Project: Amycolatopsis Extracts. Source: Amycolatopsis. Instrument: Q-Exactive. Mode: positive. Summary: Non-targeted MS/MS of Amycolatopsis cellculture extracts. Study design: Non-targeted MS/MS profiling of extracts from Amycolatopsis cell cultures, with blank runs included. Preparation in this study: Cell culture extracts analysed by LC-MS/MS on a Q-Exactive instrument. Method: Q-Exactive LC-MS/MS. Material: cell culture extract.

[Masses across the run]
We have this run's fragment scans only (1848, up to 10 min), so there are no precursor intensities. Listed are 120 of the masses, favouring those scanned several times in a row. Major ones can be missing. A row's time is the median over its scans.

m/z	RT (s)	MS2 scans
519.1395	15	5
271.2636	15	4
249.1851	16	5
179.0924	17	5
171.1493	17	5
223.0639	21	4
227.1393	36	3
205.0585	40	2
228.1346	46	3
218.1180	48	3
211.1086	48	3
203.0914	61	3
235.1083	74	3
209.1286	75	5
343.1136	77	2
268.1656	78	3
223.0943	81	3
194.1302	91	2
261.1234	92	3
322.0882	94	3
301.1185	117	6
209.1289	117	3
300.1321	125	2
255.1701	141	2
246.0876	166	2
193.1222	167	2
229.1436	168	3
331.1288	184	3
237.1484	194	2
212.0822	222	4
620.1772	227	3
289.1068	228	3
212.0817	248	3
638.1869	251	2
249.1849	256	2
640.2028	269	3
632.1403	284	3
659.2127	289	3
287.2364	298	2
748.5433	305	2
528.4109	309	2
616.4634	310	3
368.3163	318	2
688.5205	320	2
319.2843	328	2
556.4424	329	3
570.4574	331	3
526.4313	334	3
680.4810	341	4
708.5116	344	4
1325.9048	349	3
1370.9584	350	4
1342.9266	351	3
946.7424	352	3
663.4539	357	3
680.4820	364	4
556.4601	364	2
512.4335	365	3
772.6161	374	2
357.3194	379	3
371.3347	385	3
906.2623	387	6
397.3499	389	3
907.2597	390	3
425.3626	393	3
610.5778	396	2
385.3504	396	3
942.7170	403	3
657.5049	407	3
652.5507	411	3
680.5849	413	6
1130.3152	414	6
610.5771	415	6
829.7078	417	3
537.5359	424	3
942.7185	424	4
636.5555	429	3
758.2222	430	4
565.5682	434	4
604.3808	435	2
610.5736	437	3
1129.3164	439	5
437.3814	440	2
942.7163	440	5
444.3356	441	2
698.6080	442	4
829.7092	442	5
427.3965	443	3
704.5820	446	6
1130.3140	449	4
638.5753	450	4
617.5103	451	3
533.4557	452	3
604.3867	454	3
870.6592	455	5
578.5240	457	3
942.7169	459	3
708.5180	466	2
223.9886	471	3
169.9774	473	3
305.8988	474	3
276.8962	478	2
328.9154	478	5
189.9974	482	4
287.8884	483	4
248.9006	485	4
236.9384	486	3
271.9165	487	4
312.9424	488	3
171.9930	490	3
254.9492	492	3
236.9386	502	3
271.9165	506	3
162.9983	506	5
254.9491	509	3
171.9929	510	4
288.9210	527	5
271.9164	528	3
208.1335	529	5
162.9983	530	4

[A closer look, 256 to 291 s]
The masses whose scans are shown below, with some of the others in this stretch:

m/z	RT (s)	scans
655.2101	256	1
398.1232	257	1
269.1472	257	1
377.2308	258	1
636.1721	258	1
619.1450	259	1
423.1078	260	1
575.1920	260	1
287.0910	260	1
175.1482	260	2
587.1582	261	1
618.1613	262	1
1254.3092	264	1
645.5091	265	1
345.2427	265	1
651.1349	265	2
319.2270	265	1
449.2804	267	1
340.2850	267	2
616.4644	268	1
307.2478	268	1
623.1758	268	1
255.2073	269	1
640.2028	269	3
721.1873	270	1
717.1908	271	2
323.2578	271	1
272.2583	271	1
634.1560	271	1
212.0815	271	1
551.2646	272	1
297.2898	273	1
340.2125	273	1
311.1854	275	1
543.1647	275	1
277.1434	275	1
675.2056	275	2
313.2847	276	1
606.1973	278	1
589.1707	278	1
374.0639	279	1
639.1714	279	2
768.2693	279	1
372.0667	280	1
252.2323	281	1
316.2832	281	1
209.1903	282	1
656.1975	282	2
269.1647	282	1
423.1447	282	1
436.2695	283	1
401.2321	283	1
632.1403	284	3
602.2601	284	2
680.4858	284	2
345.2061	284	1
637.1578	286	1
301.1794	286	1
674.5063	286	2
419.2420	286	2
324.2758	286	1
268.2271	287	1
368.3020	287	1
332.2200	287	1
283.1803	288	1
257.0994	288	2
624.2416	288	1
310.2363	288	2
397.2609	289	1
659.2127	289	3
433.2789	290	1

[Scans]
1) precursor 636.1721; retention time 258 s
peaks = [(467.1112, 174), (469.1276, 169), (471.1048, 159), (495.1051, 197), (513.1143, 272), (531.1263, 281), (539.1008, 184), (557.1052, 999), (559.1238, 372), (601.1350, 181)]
Likely formula C32H26O13 ([M+NH4]+, ion C32H30NO13+).
Annotated peaks: 467.1112: C28H19O7+ (loss of C4H11NO6); 469.1276: C28H21O7+ (loss of C4H9NO6); 471.1048: C27H19O8+ (loss of C5H11NO5); 495.1051: C29H19O8+; 531.1263: C29H23O10+ (loss of C3H7NO3); 539.1008: C30H19O10+; 557.1052: C30H21O11+; 559.1238: C30H23O11+ (loss of C2H7NO2); 601.1350: C32H25O12+ (loss of H2O + NH3)

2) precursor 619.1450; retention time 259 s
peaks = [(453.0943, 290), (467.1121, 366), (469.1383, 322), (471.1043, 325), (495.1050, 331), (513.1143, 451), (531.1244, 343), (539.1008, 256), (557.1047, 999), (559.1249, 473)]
Comes out with scan 1, and the two masses fit one molecule, C32H26O13, as [M+NH4]+ there and [M+H]+ here. So this ion is probably C32H27O13+.
Annotated peaks: 453.0943: C27H17O7+ (loss of C5H10O6); 467.1121: C28H19O7+ (loss of C4H8O6); 495.1050: C29H19O8+ (loss of C3H8O5); 539.1008: C30H19O10+; 557.1047: C30H21O11+ (loss of C2H6O2); 559.1249: C30H23O11+ (loss of C2H4O2)

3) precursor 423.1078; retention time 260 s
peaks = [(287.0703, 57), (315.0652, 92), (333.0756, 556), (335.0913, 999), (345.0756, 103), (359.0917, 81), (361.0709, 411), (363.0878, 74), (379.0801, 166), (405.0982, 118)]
Likely formula C23H18O8 ([M+H]+, ion C23H19O8+).
Annotated peaks: 287.0703: C19H11O3+ (loss of C4H8O5); 315.0652: C20H11O4+ (loss of C3H8O4); 333.0756: C20H13O5+ (loss of C3H6O3); 335.0913: C20H15O5+ (loss of C3H4O3); 345.0756: C21H13O5+ (loss of C2H6O3); 359.0917: C22H15O5+ (loss of CH2O2 + H2O); 361.0709: C21H13O6+ (loss of C2H6O2); 363.0878: C21H15O6+ (loss of C2H4O2); 379.0801: C21H15O7+ (loss of C2H4O); 405.0982: C23H17O7+ (loss of H2O)

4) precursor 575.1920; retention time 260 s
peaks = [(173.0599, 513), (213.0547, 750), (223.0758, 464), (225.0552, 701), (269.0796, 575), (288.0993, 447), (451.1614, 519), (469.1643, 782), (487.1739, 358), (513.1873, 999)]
Unassigned.

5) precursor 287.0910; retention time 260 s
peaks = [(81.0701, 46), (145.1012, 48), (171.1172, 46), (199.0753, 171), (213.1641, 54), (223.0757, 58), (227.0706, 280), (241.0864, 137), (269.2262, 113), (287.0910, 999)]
Likely formula C16H14O5 ([M+H]+, ion C16H15O5+).
Chance of each structure for C16H14O5 [M+H]+: 21% DNPA, CC1=C2C(=O)c3c(O)cccc3C=C2CC(CC(=O)O)O1; 5% COC(=O)C1CC(=O)c2c(c(O)c3ccccc3c2O)C1; 4% CC1OC2CC(=O)OC2c2c1c(O)c1ccccc1c2O; 4% COC(=O)C1OC(C)CC2=C1C(=O)c1ccccc1C2=O; 3% methyl 2-(3-hydroxy-1-oxo-2H-benzo[f]chromen-3-yl)acetate, COC(=O)CC1(O)CC(=O)c2c(ccc3ccccc23)O1; 63% not listed
Annotated peaks: 81.0701: C6H9+; 171.1172: C13H15+ (loss of C3O5); 199.0753: C13H11O2+ (loss of C3H4O3); 223.0757: C15H11O2+ (loss of CH2O2 + H2O); 227.0706: C14H11O3+ (loss of C2H4O2); 241.0864: C15H13O3+ (loss of CH2O2); 287.0910: C16H15O5+ precursor

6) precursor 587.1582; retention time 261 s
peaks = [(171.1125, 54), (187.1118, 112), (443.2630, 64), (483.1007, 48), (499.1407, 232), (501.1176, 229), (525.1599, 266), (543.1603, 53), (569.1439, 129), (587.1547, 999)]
Not annotated.

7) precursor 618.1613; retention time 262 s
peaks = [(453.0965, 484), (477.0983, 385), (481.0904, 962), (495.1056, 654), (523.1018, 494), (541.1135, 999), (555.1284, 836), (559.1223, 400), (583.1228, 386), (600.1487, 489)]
Best ion formula, uncertain: C32H28NO12+.
Annotated peaks: 453.0965: C27H17O7+ (loss of C5H11NO5); 477.0983: C29H17O7+; 481.0904: C28H17O8+ (loss of C4H11NO4); 495.1056: C29H19O8+ (loss of C3H9NO4); 523.1018: C30H19O9+; 541.1135: C30H21O10+ (loss of C2H7NO2); 555.1284: C31H23O10+ (loss of CH5NO2); 559.1223: C30H23O11+ (loss of C2H5NO); 583.1228: C32H23O11+ (loss of H2O + NH3); 600.1487: C32H26NO11+ (loss of H2O)

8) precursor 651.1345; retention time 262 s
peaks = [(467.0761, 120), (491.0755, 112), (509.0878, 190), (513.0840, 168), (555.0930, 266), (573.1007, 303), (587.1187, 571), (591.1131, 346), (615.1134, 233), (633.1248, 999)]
Likely formula C32H26O15 ([M+H]+, ion C32H27O15+).
Annotated peaks: 467.0761: C27H15O8+ (loss of C5H12O7); 491.0755: C29H15O8+; 509.0878: C29H17O9+; 513.0840: C28H17O10+ (loss of C4H10O5); 555.0930: C30H19O11+; 573.1007: C30H21O12+ (loss of C2H6O3); 587.1187: C31H23O12+ (loss of CH2O2 + H2O); 591.1131: C30H23O13+ (loss of C2H4O2); 615.1134: C32H23O13+ (loss of 2 H2O); 633.1248: C32H25O14+ (loss of H2O)

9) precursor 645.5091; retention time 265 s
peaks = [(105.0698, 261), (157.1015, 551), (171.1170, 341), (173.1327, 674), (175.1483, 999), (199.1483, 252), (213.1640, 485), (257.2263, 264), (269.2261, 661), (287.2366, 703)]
Composition C40H69O6+; not identified further.
Annotated peaks: 105.0698: C8H9+; 157.1015: C12H13+; 171.1170: C13H15+; 173.1327: C13H17+; 175.1483: C13H19+; 199.1483: C15H19+; 213.1640: C16H21+; 257.2263: C19H29+; 269.2261: C20H29+; 287.2366: C20H31O+

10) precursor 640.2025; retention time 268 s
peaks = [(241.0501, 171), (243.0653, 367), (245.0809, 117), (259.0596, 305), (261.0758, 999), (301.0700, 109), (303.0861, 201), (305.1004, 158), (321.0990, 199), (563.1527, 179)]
Candidate ion formulas, none certain: C32H34NO13+ 0.16; C36H36NO6P2+ 0.11.

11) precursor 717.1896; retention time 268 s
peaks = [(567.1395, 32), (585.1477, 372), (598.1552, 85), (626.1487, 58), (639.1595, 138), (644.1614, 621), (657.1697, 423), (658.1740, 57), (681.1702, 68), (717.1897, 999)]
Precursor loses 2 H2O to 681.1702, C2H4O2 to 657.1697, C5H8O4 to 585.1477. Candidate ion formulas, none certain: C34H34N2NaO14+ 0.50. The first would be C34H34N2O14 as [M+Na]+.

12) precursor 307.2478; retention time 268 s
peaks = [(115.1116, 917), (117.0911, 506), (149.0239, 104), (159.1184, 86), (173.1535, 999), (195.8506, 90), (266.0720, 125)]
Likely formula C16H34O5 ([M+H]+, ion C16H35O5+). Class: Organooxygen compounds.
Annotated peaks: 115.1116: C7H15O+ (loss of C9H20O4); 117.0911: C6H13O2+ (loss of C10H22O3); 173.1535: C10H21O2+ (loss of C6H14O3)

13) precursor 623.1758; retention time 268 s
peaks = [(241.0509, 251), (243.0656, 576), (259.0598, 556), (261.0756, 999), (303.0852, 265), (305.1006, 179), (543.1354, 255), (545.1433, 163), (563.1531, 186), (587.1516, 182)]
Best ion formula, uncertain: C32H31O13+.
Annotated peaks: 241.0509: C14H9O4+; 243.0656: C14H11O4+; 259.0598: C14H11O5+; 261.0756: C14H13O5+; 303.0852: C16H15O6+; 305.1006: C16H17O6+; 545.1433: C30H25O10+ (loss of C2H6O3); 563.1531: C30H27O11+ (loss of C2H4O2); 587.1516: C32H27O11+ (loss of 2 H2O)

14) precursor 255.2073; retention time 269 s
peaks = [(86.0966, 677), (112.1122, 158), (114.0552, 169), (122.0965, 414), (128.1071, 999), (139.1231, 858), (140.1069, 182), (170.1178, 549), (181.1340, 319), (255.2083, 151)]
The ion at 128.1071 would be the monomer if this is a proton-bound dimer. Fragments with one fitting formula: 139.1231 C8H15N2+, 122.0965 C8H12N+, 114.0552 C5H8NO2+, 112.1122 C7H14N+, 86.0966 C5H12N+. Candidate ion formulas, none certain: C14H27N2O2+ 0.48.

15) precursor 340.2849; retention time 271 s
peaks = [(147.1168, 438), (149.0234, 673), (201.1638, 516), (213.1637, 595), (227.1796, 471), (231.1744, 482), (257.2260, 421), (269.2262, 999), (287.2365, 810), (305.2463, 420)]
Likely formula C20H34O3 ([M+NH4]+, ion C20H38NO3+).
Annotated peaks: 147.1168: C11H15+; 227.1796: C17H23+; 257.2260: C19H29+; 269.2262: C20H29+; 287.2365: C20H31O+ (loss of 2 H2O + NH3); 305.2463: C20H33O2+ (loss of H2O + NH3)

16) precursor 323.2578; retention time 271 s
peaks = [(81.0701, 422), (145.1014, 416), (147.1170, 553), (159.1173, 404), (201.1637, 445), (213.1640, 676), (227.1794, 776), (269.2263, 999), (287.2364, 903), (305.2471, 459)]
Comes out with scan 15, and the two masses fit one molecule, C20H34O3, as [M+NH4]+ there and [M+H]+ here. So this ion is probably C20H35O3+.
Annotated peaks: 81.0701: C6H9+; 145.1014: C11H13+; 147.1170: C11H15+ (loss of C9H20O3); 159.1173: C12H15+; 227.1794: C17H23+; 269.2263: C20H29+ (loss of 3 H2O); 287.2364: C20H31O+ (loss of 2 H2O); 305.2471: C20H33O2+ (loss of H2O)

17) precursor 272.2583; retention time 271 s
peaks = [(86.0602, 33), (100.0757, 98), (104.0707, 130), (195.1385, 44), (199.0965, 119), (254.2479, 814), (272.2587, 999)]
Likely formula C16H33NO2 ([M+H]+, ion C16H34NO2+).
Annotated peaks: 86.0602: C4H8NO+ (loss of C12H26O); 100.0757: C5H10NO+ (loss of C11H24O); 104.0707: C4H10NO2+ (loss of C12H24); 254.2479: C16H32NO+ (loss of H2O); 272.2587: C16H34NO2+ precursor

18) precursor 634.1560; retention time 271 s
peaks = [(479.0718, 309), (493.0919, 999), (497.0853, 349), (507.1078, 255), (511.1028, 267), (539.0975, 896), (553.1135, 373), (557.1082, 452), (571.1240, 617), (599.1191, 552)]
Likely formula C32H27NO13 ([M+H]+, ion C32H28NO13+).
Chance of each structure for C32H27NO13 [M+H]+: 10% CC1OC(CC(N)=O)Cc2c(O)c3c(c(O)c21)C(=O)C(C1=CC(=O)c2c(O)c4c(c(O)c2C1=O)C(C)OC(CC(=O)O)C4)=CC3=O (in silico); 90% not listed
Annotated peaks: 479.0718: C20H17NO13+•; 493.0919: C29H17O8+; 497.0853: C28H17O9+ (loss of C4H11NO4); 507.1078: C30H19O8+; 511.1028: C29H19O9+ (loss of C3H9NO4); 539.0975: C30H19O10+; 553.1135: C31H21O10+; 557.1082: C30H21O11+ (loss of C2H7NO2); 571.1240: C31H23O11+ (loss of CH5NO2); 599.1191: C32H23O12+ (loss of H2O + NH3)

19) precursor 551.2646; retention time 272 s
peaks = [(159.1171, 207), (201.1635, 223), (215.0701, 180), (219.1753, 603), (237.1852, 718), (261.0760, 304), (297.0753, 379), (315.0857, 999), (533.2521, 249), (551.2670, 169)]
Precursor loses H2O to 533.2521. Candidate ion formulas, none certain: C32H39O8+ 0.82. Under C32H39O8+: peaks explained: 533.2521 C32H37O7+, 315.0857 C17H15O6+, 297.0753 C17H13O5+, 261.0760 C14H13O5+, 237.1852 C15H25O2+, 219.1753 C15H23O+, 215.0701 C13H11O3+, 201.1635 C15H21+, 159.1171 C12H15+.

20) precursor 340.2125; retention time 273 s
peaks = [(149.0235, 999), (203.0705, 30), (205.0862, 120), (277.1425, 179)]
Likely formula C18H26O5 ([M+NH4]+, ion C18H30NO5+). Class: Benzene and substituted derivatives.
Annotated peaks: 149.0235: C8H5O3+; 277.1425: C16H21O4+

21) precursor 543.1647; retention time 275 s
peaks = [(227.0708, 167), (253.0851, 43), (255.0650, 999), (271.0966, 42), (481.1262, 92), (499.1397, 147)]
Candidate ion formulas, none certain: C31H27O9+ 0.25.

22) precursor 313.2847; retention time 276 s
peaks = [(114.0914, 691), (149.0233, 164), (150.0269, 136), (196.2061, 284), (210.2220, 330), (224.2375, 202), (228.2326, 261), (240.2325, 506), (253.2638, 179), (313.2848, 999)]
Composition C18H37N2O2+; not identified further.
Annotated peaks: 114.0914: C6H12NO+ (loss of C12H25NO); 196.2061: C13H26N+ (loss of C5H11NO2); 210.2220: C14H28N+ (loss of C4H9NO2); 224.2375: C15H30N+ (loss of C3H7NO2); 228.2326: C14H30NO+ (loss of C4H7NO); 240.2325: C15H30NO+ (loss of C3H7NO); 253.2638: C16H33N2+ (loss of C2H4O2); 313.2848: C18H37N2O2+ precursor

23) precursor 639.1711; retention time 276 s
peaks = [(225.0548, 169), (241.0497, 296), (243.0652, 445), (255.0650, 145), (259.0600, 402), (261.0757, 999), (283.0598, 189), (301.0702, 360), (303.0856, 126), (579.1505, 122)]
Precursor loses C2H4O2 to 579.1505. Candidate ion formulas, none certain: C32H31O14+ 0.29.

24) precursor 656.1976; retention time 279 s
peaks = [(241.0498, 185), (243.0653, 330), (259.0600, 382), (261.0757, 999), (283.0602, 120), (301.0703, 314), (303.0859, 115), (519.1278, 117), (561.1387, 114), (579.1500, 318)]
Best ion formula, uncertain: C32H34NO14+.
Annotated peaks: 241.0498: C14H9O4+; 243.0653: C14H11O4+; 259.0600: C14H11O5+; 261.0757: C14H13O5+; 283.0602: C16H11O5+; 301.0703: C16H13O6+; 303.0859: C16H15O6+; 519.1278: C28H23O10+ (loss of C4H11NO4); 561.1387: C30H25O11+; 579.1500: C30H27O12+ (loss of C2H7NO2)

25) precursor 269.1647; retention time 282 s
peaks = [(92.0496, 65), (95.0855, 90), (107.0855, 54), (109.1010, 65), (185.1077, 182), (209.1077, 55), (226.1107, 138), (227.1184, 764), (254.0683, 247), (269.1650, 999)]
Likely formula C17H20N2O ([M+H]+, ion C17H21N2O+).
Chance of each structure for C17H20N2O [M+H]+: 15% CC(=O)Nc1ccc(N(c2ccccc2)C(C)C)cc1 (in silico); 85% not listed
Annotated peaks: 92.0496: C6H6N+ (loss of C11H15NO); 95.0855: C7H11+ (loss of C10H10N2O); 107.0855: C8H11+ (loss of C9H10N2O); 109.1010: C8H13+ (loss of C9H8N2O); 185.1077: C12H13N2+ (loss of C5H8O); 209.1077: C14H13N2+ (loss of C3H8O); 226.1107: C14H14N2O+•; 227.1184: C14H15N2O+ (loss of C3H6); 269.1650: C17H21N2O+ precursor

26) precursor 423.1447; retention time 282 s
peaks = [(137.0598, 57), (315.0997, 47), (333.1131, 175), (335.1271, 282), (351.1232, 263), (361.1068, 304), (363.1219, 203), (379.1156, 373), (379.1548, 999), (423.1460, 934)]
Precursor loses CO2 to 379.1548, C2H4O2 to 363.1219. Candidate ion formulas, none certain: C24H23O7+ 0.68. Under C24H23O7+: fragment formulas: 379.1548 C23H23O5+, 379.1156 C22H19O6+, 363.1219 C22H19O5+, 361.1068 C22H17O5+, 351.1232 C21H19O5+, 335.1271 C21H19O4+, 333.1131 C21H17O4+, 137.0598 C8H9O2+.

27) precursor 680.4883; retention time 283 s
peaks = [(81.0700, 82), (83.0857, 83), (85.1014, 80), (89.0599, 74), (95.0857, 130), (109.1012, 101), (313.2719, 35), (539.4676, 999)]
Composition C35H71NO9P+; not identified further. Class: Glycerophospholipids.
Annotated peaks: 81.0700: C6H9+; 83.0857: C6H11+; 85.1014: C6H13+; 95.0857: C7H11+; 109.1012: C8H13+; 539.4676: C33H63O5+ (loss of C2H8NO4P)

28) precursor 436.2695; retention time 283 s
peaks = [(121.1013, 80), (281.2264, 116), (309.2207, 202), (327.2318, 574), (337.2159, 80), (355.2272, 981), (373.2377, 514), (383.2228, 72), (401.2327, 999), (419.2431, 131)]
[M+NH4]+ of C24H34O6; a weak lead is CC(C)C1=CC23CCC4C(C)(C(=O)O)CCCC4(C)C2CC1C(C(=O)O)C3C(=O)O or something close to it.
Chance of each structure for C24H34O6 [M+NH4]+: 36% CC(C)C1=CC23CCC4C(C)(C(=O)O)CCCC4(C)C2CC1C(C(=O)O)C3C(=O)O; 6% CC(C)C1=CC23CCC4C(C)(C(=O)O)CCCC4(C)C2CC1C(OC=O)C3C(=O)O; 4% CC(C)C12C=C3C(CC4C(C)(C(=O)O)CCCC4(C)C3CC1)C(C(=O)O)C2C(=O)O; 54% not listed
Annotated peaks: 121.1013: C9H13+; 281.2264: C21H29+ (loss of C3H9NO6); 309.2207: C22H29O+; 327.2318: C22H31O2+ (loss of C2H7NO4); 337.2159: C23H29O2+; 355.2272: C23H31O3+; 373.2377: C23H33O4+ (loss of CH5NO2); 383.2228: C24H31O4+ (loss of 2 H2O + NH3); 401.2327: C24H33O5+ (loss of H2O + NH3); 419.2431: C24H35O6+ (loss of NH3)

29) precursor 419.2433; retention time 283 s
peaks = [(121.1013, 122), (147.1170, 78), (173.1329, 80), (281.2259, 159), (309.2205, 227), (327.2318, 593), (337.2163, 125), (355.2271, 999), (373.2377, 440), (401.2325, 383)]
Comes out with scan 28, and the two masses fit one molecule, C24H34O6, as [M+NH4]+ there and [M+H]+ here. The ion is then C24H35O6+.
Annotated peaks: 121.1013: C9H13+; 147.1170: C11H15+; 173.1329: C13H17+; 281.2259: C21H29+ (loss of C3H6O6); 309.2205: C22H29O+ (loss of C2H6O5); 327.2318: C22H31O2+ (loss of C2H4O4); 337.2163: C23H29O2+; 355.2271: C23H31O3+ (loss of CH2O2 + H2O); 373.2377: C23H33O4+ (loss of CH2O2); 401.2325: C24H33O5+ (loss of H2O)

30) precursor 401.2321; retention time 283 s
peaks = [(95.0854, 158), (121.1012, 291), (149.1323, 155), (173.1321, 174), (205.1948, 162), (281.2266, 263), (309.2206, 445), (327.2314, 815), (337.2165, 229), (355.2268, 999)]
Comes out with scan 28, and together they fit one molecule, C24H34O6, as [M+NH4]+ there and [M+H-H2O]+ here. So this ion is probably C24H33O5+.
Annotated peaks: 95.0854: C7H11+; 121.1012: C9H13+; 149.1323: C11H17+; 173.1321: C13H17+; 205.1948: C15H25+ (loss of C9H8O5); 281.2266: C21H29+ (loss of C3H4O5); 309.2206: C22H29O+ (loss of C2H4O4); 327.2314: C22H31O2+ (loss of C2H2O3); 337.2165: C23H29O2+ (loss of CH2O2 + H2O); 355.2268: C23H31O3+ (loss of CH2O2)

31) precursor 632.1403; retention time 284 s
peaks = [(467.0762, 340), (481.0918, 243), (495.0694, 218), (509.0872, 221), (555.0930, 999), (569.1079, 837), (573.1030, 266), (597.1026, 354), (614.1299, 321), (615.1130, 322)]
Composition C32H26NO13+; not identified further.
Annotated peaks: 467.0762: C27H15O8+ (loss of C5H11NO5); 481.0918: C28H17O8+ (loss of C4H9NO5); 495.0694: C28H15O9+ (loss of C4H11NO4); 509.0872: C29H17O9+ (loss of C3H9NO4); 555.0930: C30H19O11+ (loss of C2H7NO2); 569.1079: C31H21O11+ (loss of CH5NO2); 573.1030: C30H21O12+ (loss of C2H5NO); 597.1026: C32H21O12+ (loss of H2O + NH3); 614.1299: C32H24NO12+ (loss of H2O); 615.1130: C32H23O13+ (loss of NH3)

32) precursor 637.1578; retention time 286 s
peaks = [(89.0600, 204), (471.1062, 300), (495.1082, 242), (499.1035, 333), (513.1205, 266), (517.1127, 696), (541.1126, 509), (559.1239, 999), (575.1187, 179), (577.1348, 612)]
Best ion formula, uncertain: C32H29O14+.
Annotated peaks: 89.0600: C4H9O2+; 471.1062: C27H19O8+ (loss of C5H10O6); 495.1082: C29H19O8+; 499.1035: C28H19O9+ (loss of C4H10O5); 513.1205: C29H21O9+ (loss of C3H8O5); 517.1127: C28H21O10+ (loss of C4H8O4); 541.1126: C30H21O10+; 559.1239: C30H23O11+ (loss of C2H6O3); 575.1187: C30H23O12+ (loss of C2H6O2); 577.1348: C30H25O12+ (loss of C2H4O2)

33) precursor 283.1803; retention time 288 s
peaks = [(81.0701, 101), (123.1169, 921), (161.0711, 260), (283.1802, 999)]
Likely formula C18H22N2O ([M+H]+, ion C18H23N2O+).
Annotated peaks: 81.0701: C6H9+; 123.1169: C9H15+ (loss of C9H8N2O); 161.0711: C9H9N2O+ (loss of C9H14); 283.1802: C18H23N2O+ precursor

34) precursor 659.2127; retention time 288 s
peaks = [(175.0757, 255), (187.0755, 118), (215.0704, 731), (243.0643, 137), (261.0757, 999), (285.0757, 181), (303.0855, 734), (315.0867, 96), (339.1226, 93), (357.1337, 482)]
Candidate ion formulas, none certain: C36H35O12+ 0.17.

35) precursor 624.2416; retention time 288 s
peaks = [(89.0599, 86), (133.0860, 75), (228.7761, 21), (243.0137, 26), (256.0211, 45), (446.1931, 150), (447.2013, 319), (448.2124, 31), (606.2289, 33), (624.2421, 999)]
Best ion formula, uncertain: C31H39NNaO11+. Another ion of the same compound would help confirm this.
Annotated peaks: 89.0599: C4H9O2+; 133.0860: C6H13O3+; 243.0137: C9H7O8+; 256.0211: C11H7NNaO5+; 446.1931: C25H29NNaO5+ (loss of C6H10O6); 606.2289: C31H37NNaO10+ (loss of H2O); 624.2421: C31H39NNaO11+ precursor

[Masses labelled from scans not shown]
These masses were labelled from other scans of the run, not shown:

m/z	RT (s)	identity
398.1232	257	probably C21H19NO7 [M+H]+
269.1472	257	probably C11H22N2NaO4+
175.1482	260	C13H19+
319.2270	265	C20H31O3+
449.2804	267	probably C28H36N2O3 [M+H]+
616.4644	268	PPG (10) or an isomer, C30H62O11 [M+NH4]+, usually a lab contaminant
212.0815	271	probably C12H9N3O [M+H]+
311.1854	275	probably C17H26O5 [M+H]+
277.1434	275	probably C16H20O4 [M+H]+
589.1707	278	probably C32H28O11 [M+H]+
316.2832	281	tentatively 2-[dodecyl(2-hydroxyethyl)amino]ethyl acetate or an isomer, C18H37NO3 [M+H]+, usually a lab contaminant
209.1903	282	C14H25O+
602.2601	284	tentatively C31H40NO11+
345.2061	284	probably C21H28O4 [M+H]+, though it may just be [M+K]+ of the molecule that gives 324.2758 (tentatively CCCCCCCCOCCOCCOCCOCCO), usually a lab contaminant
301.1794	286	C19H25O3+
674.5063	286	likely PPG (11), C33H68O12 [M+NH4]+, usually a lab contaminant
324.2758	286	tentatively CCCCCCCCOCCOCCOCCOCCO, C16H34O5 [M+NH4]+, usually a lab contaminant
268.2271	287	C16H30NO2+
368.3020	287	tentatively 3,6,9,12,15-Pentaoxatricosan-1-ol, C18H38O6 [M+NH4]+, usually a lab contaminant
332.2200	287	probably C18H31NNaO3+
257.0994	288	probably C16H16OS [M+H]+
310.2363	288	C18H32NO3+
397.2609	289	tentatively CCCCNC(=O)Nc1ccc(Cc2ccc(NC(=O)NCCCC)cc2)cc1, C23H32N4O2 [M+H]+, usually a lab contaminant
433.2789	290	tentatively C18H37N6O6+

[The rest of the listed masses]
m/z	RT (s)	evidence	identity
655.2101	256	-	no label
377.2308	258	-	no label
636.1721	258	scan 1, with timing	probably [M+NH4]+ of the molecule that gives 619.1450 (C32H26O13)
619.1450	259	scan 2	probably C32H26O13 [M+H]+
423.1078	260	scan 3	probably C23H18O8 [M+H]+
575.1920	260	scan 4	no label
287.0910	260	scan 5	probably C16H14O5 [M+H]+
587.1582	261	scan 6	no label
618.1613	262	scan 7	tentatively C32H28NO12+
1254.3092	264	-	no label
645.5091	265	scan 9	C40H69O6+
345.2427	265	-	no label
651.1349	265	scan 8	probably C32H26O15 [M+H]+
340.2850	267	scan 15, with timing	probably [M+NH4]+ of the molecule that gives 323.2578 (C20H34O3)
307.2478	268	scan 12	probably C16H34O5 [M+H]+
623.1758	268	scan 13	tentatively C32H31O13+
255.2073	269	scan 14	no label
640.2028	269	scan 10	no label
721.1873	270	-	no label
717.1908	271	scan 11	no label
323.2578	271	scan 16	probably C20H34O3 [M+H]+
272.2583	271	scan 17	probably C16H33NO2 [M+H]+
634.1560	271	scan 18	probably C32H27NO13 [M+H]+
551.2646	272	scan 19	no label
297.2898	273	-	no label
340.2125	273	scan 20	probably C18H26O5 [M+NH4]+
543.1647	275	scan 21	no label
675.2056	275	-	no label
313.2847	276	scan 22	C18H37N2O2+
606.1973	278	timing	probably [M+NH4]+ of the molecule that gives 589.1707 (C32H28O11)
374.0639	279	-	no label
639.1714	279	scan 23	no label
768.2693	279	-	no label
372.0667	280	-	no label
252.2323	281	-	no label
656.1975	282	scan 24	tentatively C32H34NO14+
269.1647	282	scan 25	probably C17H20N2O [M+H]+
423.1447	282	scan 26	no label
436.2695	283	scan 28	tentatively CC(C)C1=CC23CCC4C(C)(C(=O)O)CCCC4(C)C2CC1C(C(=O)O)C3C(=O)O or an isomer, C24H34O6 [M+NH4]+
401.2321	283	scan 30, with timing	probably [M+H-H2O]+ of the molecule that gives 436.2695 (C24H34O6)
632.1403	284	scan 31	C32H26NO13+
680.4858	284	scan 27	C35H71NO9P+
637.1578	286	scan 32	tentatively C32H29O14+
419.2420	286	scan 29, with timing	probably [M+H]+ of the molecule that gives 436.2695 (C24H34O6)
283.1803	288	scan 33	probably C18H22N2O [M+H]+
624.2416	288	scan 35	tentatively C31H39NNaO11+
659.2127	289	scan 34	no label

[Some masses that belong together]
- At 259 s, 2 masses probably come from one molecule, C32H26O13: 619.1450 [M+H]+ and 636.1721 [M+NH4]+.
- At 271 s, 2 masses probably come from one molecule, C20H34O3: 323.2578 [M+H]+ and 340.2850 [M+NH4]+.
- At 278 s, 2 masses probably come from one molecule, C32H28O11: 589.1707 [M+H]+ and 606.1973 [M+NH4]+.
- At 283 s, 3 masses probably come from one molecule, tentatively CC(C)C1=CC23CCC4C(C)(C(=O)O)CCCC4(C)C2CC1C(C(=O)O)C3C(=O)O or an isomer (C24H34O6): 436.2695 [M+NH4]+, 419.2420 [M+H]+ and 401.2321 [M+H-H2O]+.